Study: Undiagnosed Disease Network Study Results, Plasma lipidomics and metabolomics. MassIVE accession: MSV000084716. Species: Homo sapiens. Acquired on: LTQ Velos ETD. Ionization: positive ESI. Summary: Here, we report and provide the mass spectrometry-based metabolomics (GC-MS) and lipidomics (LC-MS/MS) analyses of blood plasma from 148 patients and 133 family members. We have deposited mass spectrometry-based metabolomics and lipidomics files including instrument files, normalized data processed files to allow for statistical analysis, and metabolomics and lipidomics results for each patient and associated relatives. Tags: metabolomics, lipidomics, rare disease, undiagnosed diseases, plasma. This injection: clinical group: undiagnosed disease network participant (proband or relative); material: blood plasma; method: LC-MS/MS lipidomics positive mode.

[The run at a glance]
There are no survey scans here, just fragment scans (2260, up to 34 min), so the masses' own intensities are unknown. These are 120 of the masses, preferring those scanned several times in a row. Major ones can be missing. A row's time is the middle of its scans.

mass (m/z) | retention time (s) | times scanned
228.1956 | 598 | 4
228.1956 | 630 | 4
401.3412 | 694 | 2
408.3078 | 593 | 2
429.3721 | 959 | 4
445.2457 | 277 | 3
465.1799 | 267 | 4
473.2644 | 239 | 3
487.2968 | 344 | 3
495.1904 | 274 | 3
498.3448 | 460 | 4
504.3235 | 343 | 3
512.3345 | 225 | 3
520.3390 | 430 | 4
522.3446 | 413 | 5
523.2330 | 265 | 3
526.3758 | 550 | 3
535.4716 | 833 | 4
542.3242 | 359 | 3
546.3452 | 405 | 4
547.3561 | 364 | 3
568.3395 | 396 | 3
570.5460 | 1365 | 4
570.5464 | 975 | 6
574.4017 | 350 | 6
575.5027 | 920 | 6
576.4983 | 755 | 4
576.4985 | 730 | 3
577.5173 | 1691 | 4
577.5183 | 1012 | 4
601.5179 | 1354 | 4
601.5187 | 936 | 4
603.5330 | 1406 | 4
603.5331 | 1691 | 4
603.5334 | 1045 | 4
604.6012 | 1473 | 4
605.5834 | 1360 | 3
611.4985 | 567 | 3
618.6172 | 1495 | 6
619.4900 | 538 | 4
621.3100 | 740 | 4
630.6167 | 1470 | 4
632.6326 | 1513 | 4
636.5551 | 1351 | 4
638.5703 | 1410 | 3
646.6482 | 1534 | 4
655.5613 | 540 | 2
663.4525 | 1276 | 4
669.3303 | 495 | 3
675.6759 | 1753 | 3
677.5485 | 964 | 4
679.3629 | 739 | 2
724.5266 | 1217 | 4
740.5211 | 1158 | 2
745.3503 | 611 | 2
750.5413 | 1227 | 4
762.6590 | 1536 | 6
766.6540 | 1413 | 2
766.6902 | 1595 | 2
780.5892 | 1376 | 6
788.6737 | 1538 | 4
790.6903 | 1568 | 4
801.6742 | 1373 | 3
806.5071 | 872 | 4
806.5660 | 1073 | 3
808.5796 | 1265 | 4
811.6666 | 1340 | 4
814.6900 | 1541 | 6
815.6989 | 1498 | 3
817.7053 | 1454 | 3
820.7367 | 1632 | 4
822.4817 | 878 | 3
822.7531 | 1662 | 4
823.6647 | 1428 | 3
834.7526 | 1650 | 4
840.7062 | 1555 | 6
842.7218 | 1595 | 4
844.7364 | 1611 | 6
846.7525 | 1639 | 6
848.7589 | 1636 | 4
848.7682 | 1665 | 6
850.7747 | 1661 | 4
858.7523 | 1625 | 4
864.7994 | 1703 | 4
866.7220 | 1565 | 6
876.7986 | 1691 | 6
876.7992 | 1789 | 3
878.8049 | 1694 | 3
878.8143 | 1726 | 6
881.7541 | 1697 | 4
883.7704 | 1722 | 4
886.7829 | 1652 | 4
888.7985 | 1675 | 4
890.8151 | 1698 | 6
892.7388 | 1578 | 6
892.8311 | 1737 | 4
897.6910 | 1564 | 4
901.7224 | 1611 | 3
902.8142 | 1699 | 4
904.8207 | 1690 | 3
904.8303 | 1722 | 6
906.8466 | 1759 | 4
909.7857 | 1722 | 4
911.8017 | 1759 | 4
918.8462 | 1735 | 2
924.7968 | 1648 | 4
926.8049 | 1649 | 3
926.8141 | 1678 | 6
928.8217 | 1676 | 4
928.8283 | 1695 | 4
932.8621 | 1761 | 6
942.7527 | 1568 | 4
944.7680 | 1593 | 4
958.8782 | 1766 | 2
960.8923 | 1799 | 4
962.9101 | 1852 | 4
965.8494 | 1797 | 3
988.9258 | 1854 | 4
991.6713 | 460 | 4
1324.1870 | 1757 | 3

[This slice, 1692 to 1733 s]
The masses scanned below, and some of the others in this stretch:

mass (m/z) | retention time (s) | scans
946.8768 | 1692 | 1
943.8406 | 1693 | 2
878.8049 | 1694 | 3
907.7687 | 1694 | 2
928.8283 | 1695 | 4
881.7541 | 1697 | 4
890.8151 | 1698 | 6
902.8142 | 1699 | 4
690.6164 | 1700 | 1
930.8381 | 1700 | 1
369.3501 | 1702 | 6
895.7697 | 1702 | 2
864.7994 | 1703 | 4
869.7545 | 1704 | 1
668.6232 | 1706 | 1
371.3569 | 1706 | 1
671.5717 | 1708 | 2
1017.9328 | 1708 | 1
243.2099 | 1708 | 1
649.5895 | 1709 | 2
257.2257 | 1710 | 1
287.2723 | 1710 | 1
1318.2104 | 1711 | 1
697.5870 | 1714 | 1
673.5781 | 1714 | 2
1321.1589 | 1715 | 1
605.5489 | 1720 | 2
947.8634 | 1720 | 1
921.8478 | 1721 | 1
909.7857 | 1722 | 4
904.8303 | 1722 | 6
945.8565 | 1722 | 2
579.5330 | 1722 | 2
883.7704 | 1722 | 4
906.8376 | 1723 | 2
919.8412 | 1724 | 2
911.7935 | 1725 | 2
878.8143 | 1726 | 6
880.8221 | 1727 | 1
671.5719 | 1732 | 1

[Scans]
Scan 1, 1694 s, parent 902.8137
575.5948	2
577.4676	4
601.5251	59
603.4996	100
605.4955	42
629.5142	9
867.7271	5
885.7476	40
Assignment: Best ion formula, uncertain: C57H108NO6+.
Peaks:
- 603.4996 C38H67O5+

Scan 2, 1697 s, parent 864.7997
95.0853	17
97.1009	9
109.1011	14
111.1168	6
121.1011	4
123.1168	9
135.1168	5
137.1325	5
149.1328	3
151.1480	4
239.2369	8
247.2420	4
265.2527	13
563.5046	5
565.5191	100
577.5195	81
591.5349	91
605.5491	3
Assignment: triacylglycerol; TG 51:1; C54H102O6; [M+NH4]+.
Peaks:
- 591.5349 C38H71O4+
- 577.5195 C37H69O4+
- 565.5191 C36H69O4+
- 563.5046 C36H67O4+
- 265.2527 C18H33O+
- 239.2369 C16H31O+
- 137.1325 C10H17+
- 135.1168 C10H15+
- 123.1168 C9H15+
- 121.1011 C9H13+
- 111.1168 C8H15+
- 109.1011 C8H13+
- 97.1009 C7H13+
- 95.0853 C7H11+

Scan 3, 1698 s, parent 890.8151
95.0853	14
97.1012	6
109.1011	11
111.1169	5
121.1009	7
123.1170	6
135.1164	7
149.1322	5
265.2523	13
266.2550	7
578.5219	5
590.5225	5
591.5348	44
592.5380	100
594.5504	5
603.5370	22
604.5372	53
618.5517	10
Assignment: triacylglycerol; TG 53:2; C56H104O6; [M+NH4]+.
Peaks:
- 603.5370 C39H71O4+
- 591.5348 C38H71O4+
- 265.2523 C18H33O+
- 149.1322 C11H17+
- 135.1164 C10H15+
- 123.1170 C9H15+
- 121.1009 C9H13+
- 111.1169 C8H15+
- 109.1011 C8H13+
- 97.1012 C7H13+
- 95.0853 C7H11+

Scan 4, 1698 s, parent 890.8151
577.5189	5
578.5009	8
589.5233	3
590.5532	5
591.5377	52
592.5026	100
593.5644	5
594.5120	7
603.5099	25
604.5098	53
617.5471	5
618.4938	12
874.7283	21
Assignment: Lipid: TG 53:2 (C56H104O6, [M+NH4]+). Only the total of carbons and double bonds is known.
Peaks:
- 617.5471 C40H73O4+
- 577.5189 C37H69O4+

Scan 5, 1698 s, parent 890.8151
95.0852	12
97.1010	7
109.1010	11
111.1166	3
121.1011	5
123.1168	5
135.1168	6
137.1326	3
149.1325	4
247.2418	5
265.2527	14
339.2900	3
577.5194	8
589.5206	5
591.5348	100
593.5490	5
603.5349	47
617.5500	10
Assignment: triacylglycerol; TG 53:2; C56H104O6; [M+NH4]+.
Peaks:
- 617.5500 C40H73O4+
- 603.5349 C39H71O4+
- 593.5490 C38H73O4+
- 591.5348 C38H71O4+
- 589.5206 C38H69O4+
- 577.5194 C37H69O4+
- 265.2527 C18H33O+
- 247.2418 C18H31+
- 135.1168 C10H15+
- 123.1168 C9H15+
- 121.1011 C9H13+
- 109.1010 C8H13+
- 97.1010 C7H13+
- 95.0852 C7H11+

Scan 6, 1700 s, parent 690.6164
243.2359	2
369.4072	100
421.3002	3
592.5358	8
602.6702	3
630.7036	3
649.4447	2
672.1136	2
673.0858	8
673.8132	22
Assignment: A weak lead: CE 20:4, C47H76O2, [M+NH4]+.
Peaks:
- 369.4072 C25H53O+

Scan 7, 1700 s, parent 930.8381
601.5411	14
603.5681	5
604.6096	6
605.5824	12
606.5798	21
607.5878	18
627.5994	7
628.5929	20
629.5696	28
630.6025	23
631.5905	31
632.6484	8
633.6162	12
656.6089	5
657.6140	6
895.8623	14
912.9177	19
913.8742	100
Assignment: The ion is C59H110NO6+. What was isolated is the M+2 isotope of that ion.

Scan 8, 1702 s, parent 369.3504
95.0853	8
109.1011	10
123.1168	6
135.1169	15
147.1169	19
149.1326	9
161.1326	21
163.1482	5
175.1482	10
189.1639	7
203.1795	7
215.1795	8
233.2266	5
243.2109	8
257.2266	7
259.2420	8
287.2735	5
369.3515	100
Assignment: The ion is C27H45+.
Peaks:
- 369.3515 precursor
- 287.2735 C21H35+ loss of C6H10
- 259.2420 C19H31+
- 257.2266 C19H29+
- 243.2109 C18H27+
- 233.2266 C17H29+
- 215.1795 C16H23+
- 203.1795 C15H23+
- 189.1639 C14H21+
- 175.1482 C13H19+
- 163.1482 C12H19+
- 161.1326 C12H17+
- 149.1326 C11H17+
- 147.1169 C11H15+
- 135.1169 C10H15+
- 123.1168 C9H15+
- 109.1011 C8H13+
- 95.0853 C7H11+

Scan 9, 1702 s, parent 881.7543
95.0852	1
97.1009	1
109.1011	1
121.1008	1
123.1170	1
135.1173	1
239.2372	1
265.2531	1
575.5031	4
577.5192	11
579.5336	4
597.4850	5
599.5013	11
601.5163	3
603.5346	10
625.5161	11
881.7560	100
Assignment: Ion C55H102NaO6+, likely [M+Na]+ of C55H102O6; structure open.
Peaks:
- 881.7560 precursor
- 625.5161 C39H70NaO4+
- 597.4850 C37H66NaO4+
- 577.5192 C37H69O4+
- 265.2531 C18H33O+
- 239.2372 C16H31O+
- 135.1173 C10H15+
- 123.1170 C9H15+
- 121.1008 C9H13+
- 109.1011 C8H13+
- 97.1009 C7H13+
- 95.0852 C7H11+

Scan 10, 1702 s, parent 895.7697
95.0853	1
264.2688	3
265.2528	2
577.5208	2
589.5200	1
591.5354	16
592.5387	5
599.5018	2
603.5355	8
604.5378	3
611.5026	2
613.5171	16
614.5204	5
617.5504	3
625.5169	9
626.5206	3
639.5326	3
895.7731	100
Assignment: Elutes with scan 3, and the two masses fit one molecule, C56H104O6, as [M+NH4]+ there and [M+Na]+ here. So this ion is probably C56H104NaO6+.
Peaks:
- 895.7731 precursor
- 639.5326 C40H72NaO4+
- 625.5169 C39H70NaO4+
- 611.5026 C38H68NaO4+
- 603.5355 C39H71O4+
- 591.5354 C38H71O4+
- 589.5200 C38H69O4+
- 577.5208 C37H69O4+
- 265.2528 C18H33O+
- 95.0853 C7H11+

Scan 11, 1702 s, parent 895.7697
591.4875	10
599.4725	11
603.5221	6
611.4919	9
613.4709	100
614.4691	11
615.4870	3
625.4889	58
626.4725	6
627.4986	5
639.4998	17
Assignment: Elutes with scan 3, and together they fit one molecule, C56H104O6, as [M+NH4]+ there and [M+Na]+ here. So this ion is probably C56H104NaO6+.

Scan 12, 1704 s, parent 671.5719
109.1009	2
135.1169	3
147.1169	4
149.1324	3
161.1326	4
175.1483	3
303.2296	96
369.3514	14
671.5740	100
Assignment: Tentative: CE 18:2 (C45H76O2, [M+Na]+).
Peaks:
- 671.5740 precursor
- 369.3514 C27H45+
- 303.2296 C18H32NaO2+
- 161.1326 C12H17+

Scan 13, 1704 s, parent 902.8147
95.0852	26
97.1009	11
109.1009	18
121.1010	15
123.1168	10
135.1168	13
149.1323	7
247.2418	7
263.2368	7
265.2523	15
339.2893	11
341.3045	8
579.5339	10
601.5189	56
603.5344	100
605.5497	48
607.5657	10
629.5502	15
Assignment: Level 3: TG 54:3 | C57H104O6 | [M+NH4]+.
Peaks:
- 629.5502 C41H73O4+
- 607.5657 C39H75O4+
- 605.5497 C39H73O4+
- 603.5344 C39H71O4+
- 601.5189 C39H69O4+
- 579.5339 C37H71O4+
- 341.3045 C21H41O3+
- 339.2893 C21H39O3+
- 265.2523 C18H33O+
- 263.2368 C18H31O+
- 247.2418 C18H31+
- 149.1323 C11H17+
- 135.1168 C10H15+
- 123.1168 C9H15+
- 121.1010 C9H13+
- 109.1009 C8H13+
- 97.1009 C7H13+
- 95.0852 C7H11+

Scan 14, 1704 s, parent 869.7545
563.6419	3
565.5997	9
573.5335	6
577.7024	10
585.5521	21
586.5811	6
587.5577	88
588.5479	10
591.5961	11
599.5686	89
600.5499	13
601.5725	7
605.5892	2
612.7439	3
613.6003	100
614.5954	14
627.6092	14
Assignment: Elutes with scan 2, and together they fit one molecule, C54H102O6, as [M+NH4]+ there and [M+Na]+ here. That would make the ion C54H102NaO6+.

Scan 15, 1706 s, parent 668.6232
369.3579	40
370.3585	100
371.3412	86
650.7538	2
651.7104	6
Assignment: Best ion formula, uncertain: C45H80NO2+. What was isolated is the M+2 isotope of that ion.

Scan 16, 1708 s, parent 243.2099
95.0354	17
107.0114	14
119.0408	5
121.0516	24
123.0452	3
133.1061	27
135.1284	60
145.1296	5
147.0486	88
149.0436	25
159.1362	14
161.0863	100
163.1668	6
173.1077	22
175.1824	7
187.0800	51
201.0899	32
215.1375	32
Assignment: The ion is C18H27+. This scan alone may not settle the call. Much of the strong signal is not assigned to this ion.

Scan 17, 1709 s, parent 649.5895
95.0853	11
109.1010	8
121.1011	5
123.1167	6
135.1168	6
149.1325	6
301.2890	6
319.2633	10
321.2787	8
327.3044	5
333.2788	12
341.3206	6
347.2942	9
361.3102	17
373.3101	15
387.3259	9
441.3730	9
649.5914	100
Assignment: Elutes with scan 12, and together they fit one molecule, C45H76O2, as [M+Na]+ there and [M+H]+ here. A weak lead: CE 18:2, C45H76O2, [M+H]+.
Peaks:
- 649.5914 precursor
- 441.3730 C30H49O2+
- 387.3259 C26H43O2+
- 373.3101 C25H41O2+
- 361.3102 C24H41O2+
- 347.2942 C23H39O2+
- 341.3206 C25H41+
- 333.2788 C22H37O2+
- 327.3044 C24H39+
- 321.2787 C21H37O2+
- 319.2633 C21H35O2+
- 301.2890 C22H37+
- 149.1325 C11H17+
- 135.1168 C10H15+
- 123.1167 C9H15+
- 121.1011 C9H13+
- 109.1010 C8H13+
- 95.0853 C7H11+

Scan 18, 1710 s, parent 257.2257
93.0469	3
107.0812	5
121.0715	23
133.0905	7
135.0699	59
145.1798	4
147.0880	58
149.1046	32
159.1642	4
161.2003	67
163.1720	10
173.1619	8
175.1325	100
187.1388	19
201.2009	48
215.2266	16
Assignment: The ion is C19H29+. This scan alone may not settle the call. Much of the strong signal is not assigned to this ion.

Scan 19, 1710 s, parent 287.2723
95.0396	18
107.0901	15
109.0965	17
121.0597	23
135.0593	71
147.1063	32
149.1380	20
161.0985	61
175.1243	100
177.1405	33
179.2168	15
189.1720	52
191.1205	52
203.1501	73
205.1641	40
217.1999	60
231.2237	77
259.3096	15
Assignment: The ion is C21H35+. This scan alone may not settle the call. Much of the strong signal is not assigned to this ion.

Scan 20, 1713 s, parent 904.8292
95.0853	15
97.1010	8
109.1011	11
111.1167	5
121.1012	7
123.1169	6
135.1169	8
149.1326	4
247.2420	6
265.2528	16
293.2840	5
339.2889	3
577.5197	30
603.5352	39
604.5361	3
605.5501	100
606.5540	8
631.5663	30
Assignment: [M+NH4]+ of TG 54:2, C57H106O6 (rule-based lipid annotation).
Peaks:
- 631.5663 C41H75O4+
- 605.5501 C39H73O4+
- 603.5352 C39H71O4+
- 577.5197 C37H69O4+
- 293.2840 C20H37O+
- 265.2528 C18H33O+
- 247.2420 C18H31+
- 135.1169 C10H15+
- 123.1169 C9H15+
- 121.1012 C9H13+
- 111.1167 C8H15+
- 109.1011 C8H13+
- 97.1010 C7H13+
- 95.0853 C7H11+

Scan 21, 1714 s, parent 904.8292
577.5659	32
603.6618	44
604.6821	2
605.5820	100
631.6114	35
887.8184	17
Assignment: Best ion formula, uncertain: C57H110NO6+. This scan alone may not settle the call.

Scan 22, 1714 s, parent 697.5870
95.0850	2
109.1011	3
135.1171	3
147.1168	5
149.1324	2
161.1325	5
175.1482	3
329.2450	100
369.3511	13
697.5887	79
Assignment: Ion C47H78NaO2+, likely [M+Na]+ of C47H78O2; structure open.
Peaks:
- 697.5887 precursor
- 369.3511 C27H45+
- 329.2450 C20H34NaO2+
- 161.1325 C12H17+
- 147.1168 C11H15+

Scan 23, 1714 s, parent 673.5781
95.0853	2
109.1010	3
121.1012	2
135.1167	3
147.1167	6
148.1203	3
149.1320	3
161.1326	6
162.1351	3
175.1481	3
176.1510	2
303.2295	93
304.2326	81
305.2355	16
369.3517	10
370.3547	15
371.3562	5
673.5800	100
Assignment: Best ion formula, uncertain: C45H76NaO2+. What was isolated is the M+2 isotope of that ion.

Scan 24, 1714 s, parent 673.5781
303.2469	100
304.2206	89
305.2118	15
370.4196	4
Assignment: Best ion formula, uncertain: C45H76NaO2+. What was isolated is the M+2 isotope of that ion.

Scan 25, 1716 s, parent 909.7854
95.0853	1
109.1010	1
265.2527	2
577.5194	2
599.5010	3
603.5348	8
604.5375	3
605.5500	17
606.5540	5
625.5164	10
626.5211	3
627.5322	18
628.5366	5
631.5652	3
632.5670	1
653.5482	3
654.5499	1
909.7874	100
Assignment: Appears at about the same time as scan 20, and together they fit one molecule, C57H106O6, as [M+NH4]+ there and [M+Na]+ here. So this ion is probably C57H106NaO6+.
Peaks:
- 909.7874 precursor
- 653.5482 C41H74NaO4+
- 625.5164 C39H70NaO4+
- 603.5348 C39H71O4+
- 577.5194 C37H69O4+
- 265.2527 C18H33O+
- 109.1010 C8H13+
- 95.0853 C7H11+

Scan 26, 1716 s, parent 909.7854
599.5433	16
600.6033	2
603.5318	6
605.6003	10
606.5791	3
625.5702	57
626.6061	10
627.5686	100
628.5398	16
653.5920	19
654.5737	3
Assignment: Elutes with scan 20, and the two masses fit one molecule, C57H106O6, as [M+NH4]+ there and [M+Na]+ here. That would make the ion C57H106NaO6+.

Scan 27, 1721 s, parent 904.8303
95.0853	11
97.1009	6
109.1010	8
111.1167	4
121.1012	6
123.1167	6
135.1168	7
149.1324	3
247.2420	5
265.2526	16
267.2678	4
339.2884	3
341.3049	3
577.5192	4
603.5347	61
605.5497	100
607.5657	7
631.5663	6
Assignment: Lipid: TG 54:2 (C57H106O6, [M+NH4]+).
Peaks:
- 631.5663 C41H75O4+
- 607.5657 C39H75O4+
- 605.5497 C39H73O4+
- 603.5347 C39H71O4+
- 577.5192 C37H69O4+
- 267.2678 C18H35O+
- 265.2526 C18H33O+
- 247.2420 C18H31+
- 135.1168 C10H15+
- 123.1167 C9H15+
- 121.1012 C9H13+
- 109.1010 C8H13+
- 97.1009 C7H13+
- 95.0853 C7H11+

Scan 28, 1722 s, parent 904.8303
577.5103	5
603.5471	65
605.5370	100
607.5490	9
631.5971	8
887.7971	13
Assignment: Best ion formula, uncertain: C57H110NO6+. This scan alone may not settle the call.
Peaks:
- 605.5370 C38H71NO4+•

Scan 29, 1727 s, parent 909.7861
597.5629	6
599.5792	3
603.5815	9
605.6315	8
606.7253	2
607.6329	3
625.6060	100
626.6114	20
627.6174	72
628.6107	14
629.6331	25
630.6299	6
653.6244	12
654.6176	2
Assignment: This mass peaks at the same time as that of scan 20, and the two masses fit one molecule, C57H106O6, as [M+NH4]+ there and [M+Na]+ here. That would make the ion C57H106NaO6+.

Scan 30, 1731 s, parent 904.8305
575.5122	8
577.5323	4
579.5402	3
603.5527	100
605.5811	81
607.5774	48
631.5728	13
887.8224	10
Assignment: Ion C57H110NO6+, likely [M+NH4]+ of C57H106O6; structure open.

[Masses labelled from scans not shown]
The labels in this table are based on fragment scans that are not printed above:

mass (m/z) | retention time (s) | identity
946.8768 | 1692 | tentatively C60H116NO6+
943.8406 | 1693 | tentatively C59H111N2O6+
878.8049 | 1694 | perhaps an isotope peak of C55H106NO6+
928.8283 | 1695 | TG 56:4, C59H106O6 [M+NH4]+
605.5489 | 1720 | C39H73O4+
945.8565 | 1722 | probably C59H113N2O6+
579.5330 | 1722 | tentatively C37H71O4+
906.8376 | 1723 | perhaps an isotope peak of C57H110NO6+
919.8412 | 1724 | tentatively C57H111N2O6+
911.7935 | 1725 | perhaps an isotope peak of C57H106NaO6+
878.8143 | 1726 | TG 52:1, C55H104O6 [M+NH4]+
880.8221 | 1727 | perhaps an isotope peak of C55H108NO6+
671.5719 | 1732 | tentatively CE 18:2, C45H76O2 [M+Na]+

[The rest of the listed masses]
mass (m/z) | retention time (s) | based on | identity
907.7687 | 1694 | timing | probably [M+Na]+ of the molecule that gives 902.8142 (TG 54:3)
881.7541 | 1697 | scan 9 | probably C55H102O6 [M+Na]+
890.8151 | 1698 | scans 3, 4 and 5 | TG 53:2, C56H104O6 [M+NH4]+
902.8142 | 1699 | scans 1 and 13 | TG 54:3, C57H104O6 [M+NH4]+
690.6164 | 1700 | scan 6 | tentatively CE 20:4, C47H76O2 [M+NH4]+
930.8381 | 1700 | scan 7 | perhaps an isotope peak of C59H110NO6+
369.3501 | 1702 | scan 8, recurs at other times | C27H45+ (perhaps background, or a peak's tail)
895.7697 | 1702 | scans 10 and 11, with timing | probably [M+Na]+ of the molecule that gives 890.8151 (TG 53:2)
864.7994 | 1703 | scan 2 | TG 51:1, C54H102O6 [M+NH4]+
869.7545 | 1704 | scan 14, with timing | probably [M+Na]+ of the molecule that gives 864.7994 (TG 51:1)
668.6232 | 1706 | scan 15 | perhaps an isotope peak of C45H80NO2+
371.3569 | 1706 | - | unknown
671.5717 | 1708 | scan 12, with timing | probably [M+Na]+ of the molecule that gives 649.5895 (tentatively CE 18:2)
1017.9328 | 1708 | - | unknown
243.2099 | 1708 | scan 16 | probably C18H27+ (the spectrum may be mixed)
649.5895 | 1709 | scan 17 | tentatively CE 18:2, C45H76O2 [M+H]+
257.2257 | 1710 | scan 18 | probably C19H29+ (the spectrum may be mixed)
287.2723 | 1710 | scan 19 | probably C21H35+ (the spectrum may be mixed)
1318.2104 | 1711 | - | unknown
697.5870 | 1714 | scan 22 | probably C47H78O2 [M+Na]+
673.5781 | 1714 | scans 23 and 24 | perhaps an isotope peak of C45H76NaO2+
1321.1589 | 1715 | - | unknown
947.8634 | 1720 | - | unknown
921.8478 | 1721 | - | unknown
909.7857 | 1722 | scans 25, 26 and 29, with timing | probably [M+Na]+ of the molecule that gives 904.8303 (TG 54:2)
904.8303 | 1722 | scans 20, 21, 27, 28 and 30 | TG 54:2, C57H106O6 [M+NH4]+
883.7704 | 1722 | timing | probably [M+Na]+ of the molecule that gives 878.8143 (TG 52:1)

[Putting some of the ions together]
- At 1698 s, 2 masses probably come from one molecule, TG 53:2 (C56H104O6): 890.8151 [M+NH4]+ and 895.7697 [M+Na]+.
- At 1699 s, 2 masses probably come from one molecule, TG 54:3 (C57H104O6): 902.8142 [M+NH4]+ and 907.7687 [M+Na]+.
- At 1703 s, 2 masses probably come from one molecule, TG 51:1 (C54H102O6): 864.7994 [M+NH4]+ and 869.7545 [M+Na]+.
- At 1709 s, 2 masses probably come from one molecule, tentatively CE 18:2 (C45H76O2): 649.5895 [M+H]+ and 671.5717 [M+Na]+.
- At 1722 s, 2 masses probably come from one molecule, TG 54:2 (C57H106O6): 904.8303 [M+NH4]+ and 909.7857 [M+Na]+.
- At 1726 s, 2 masses probably come from one molecule, TG 52:1 (C55H104O6): 878.8143 [M+NH4]+ and 883.7704 [M+Na]+.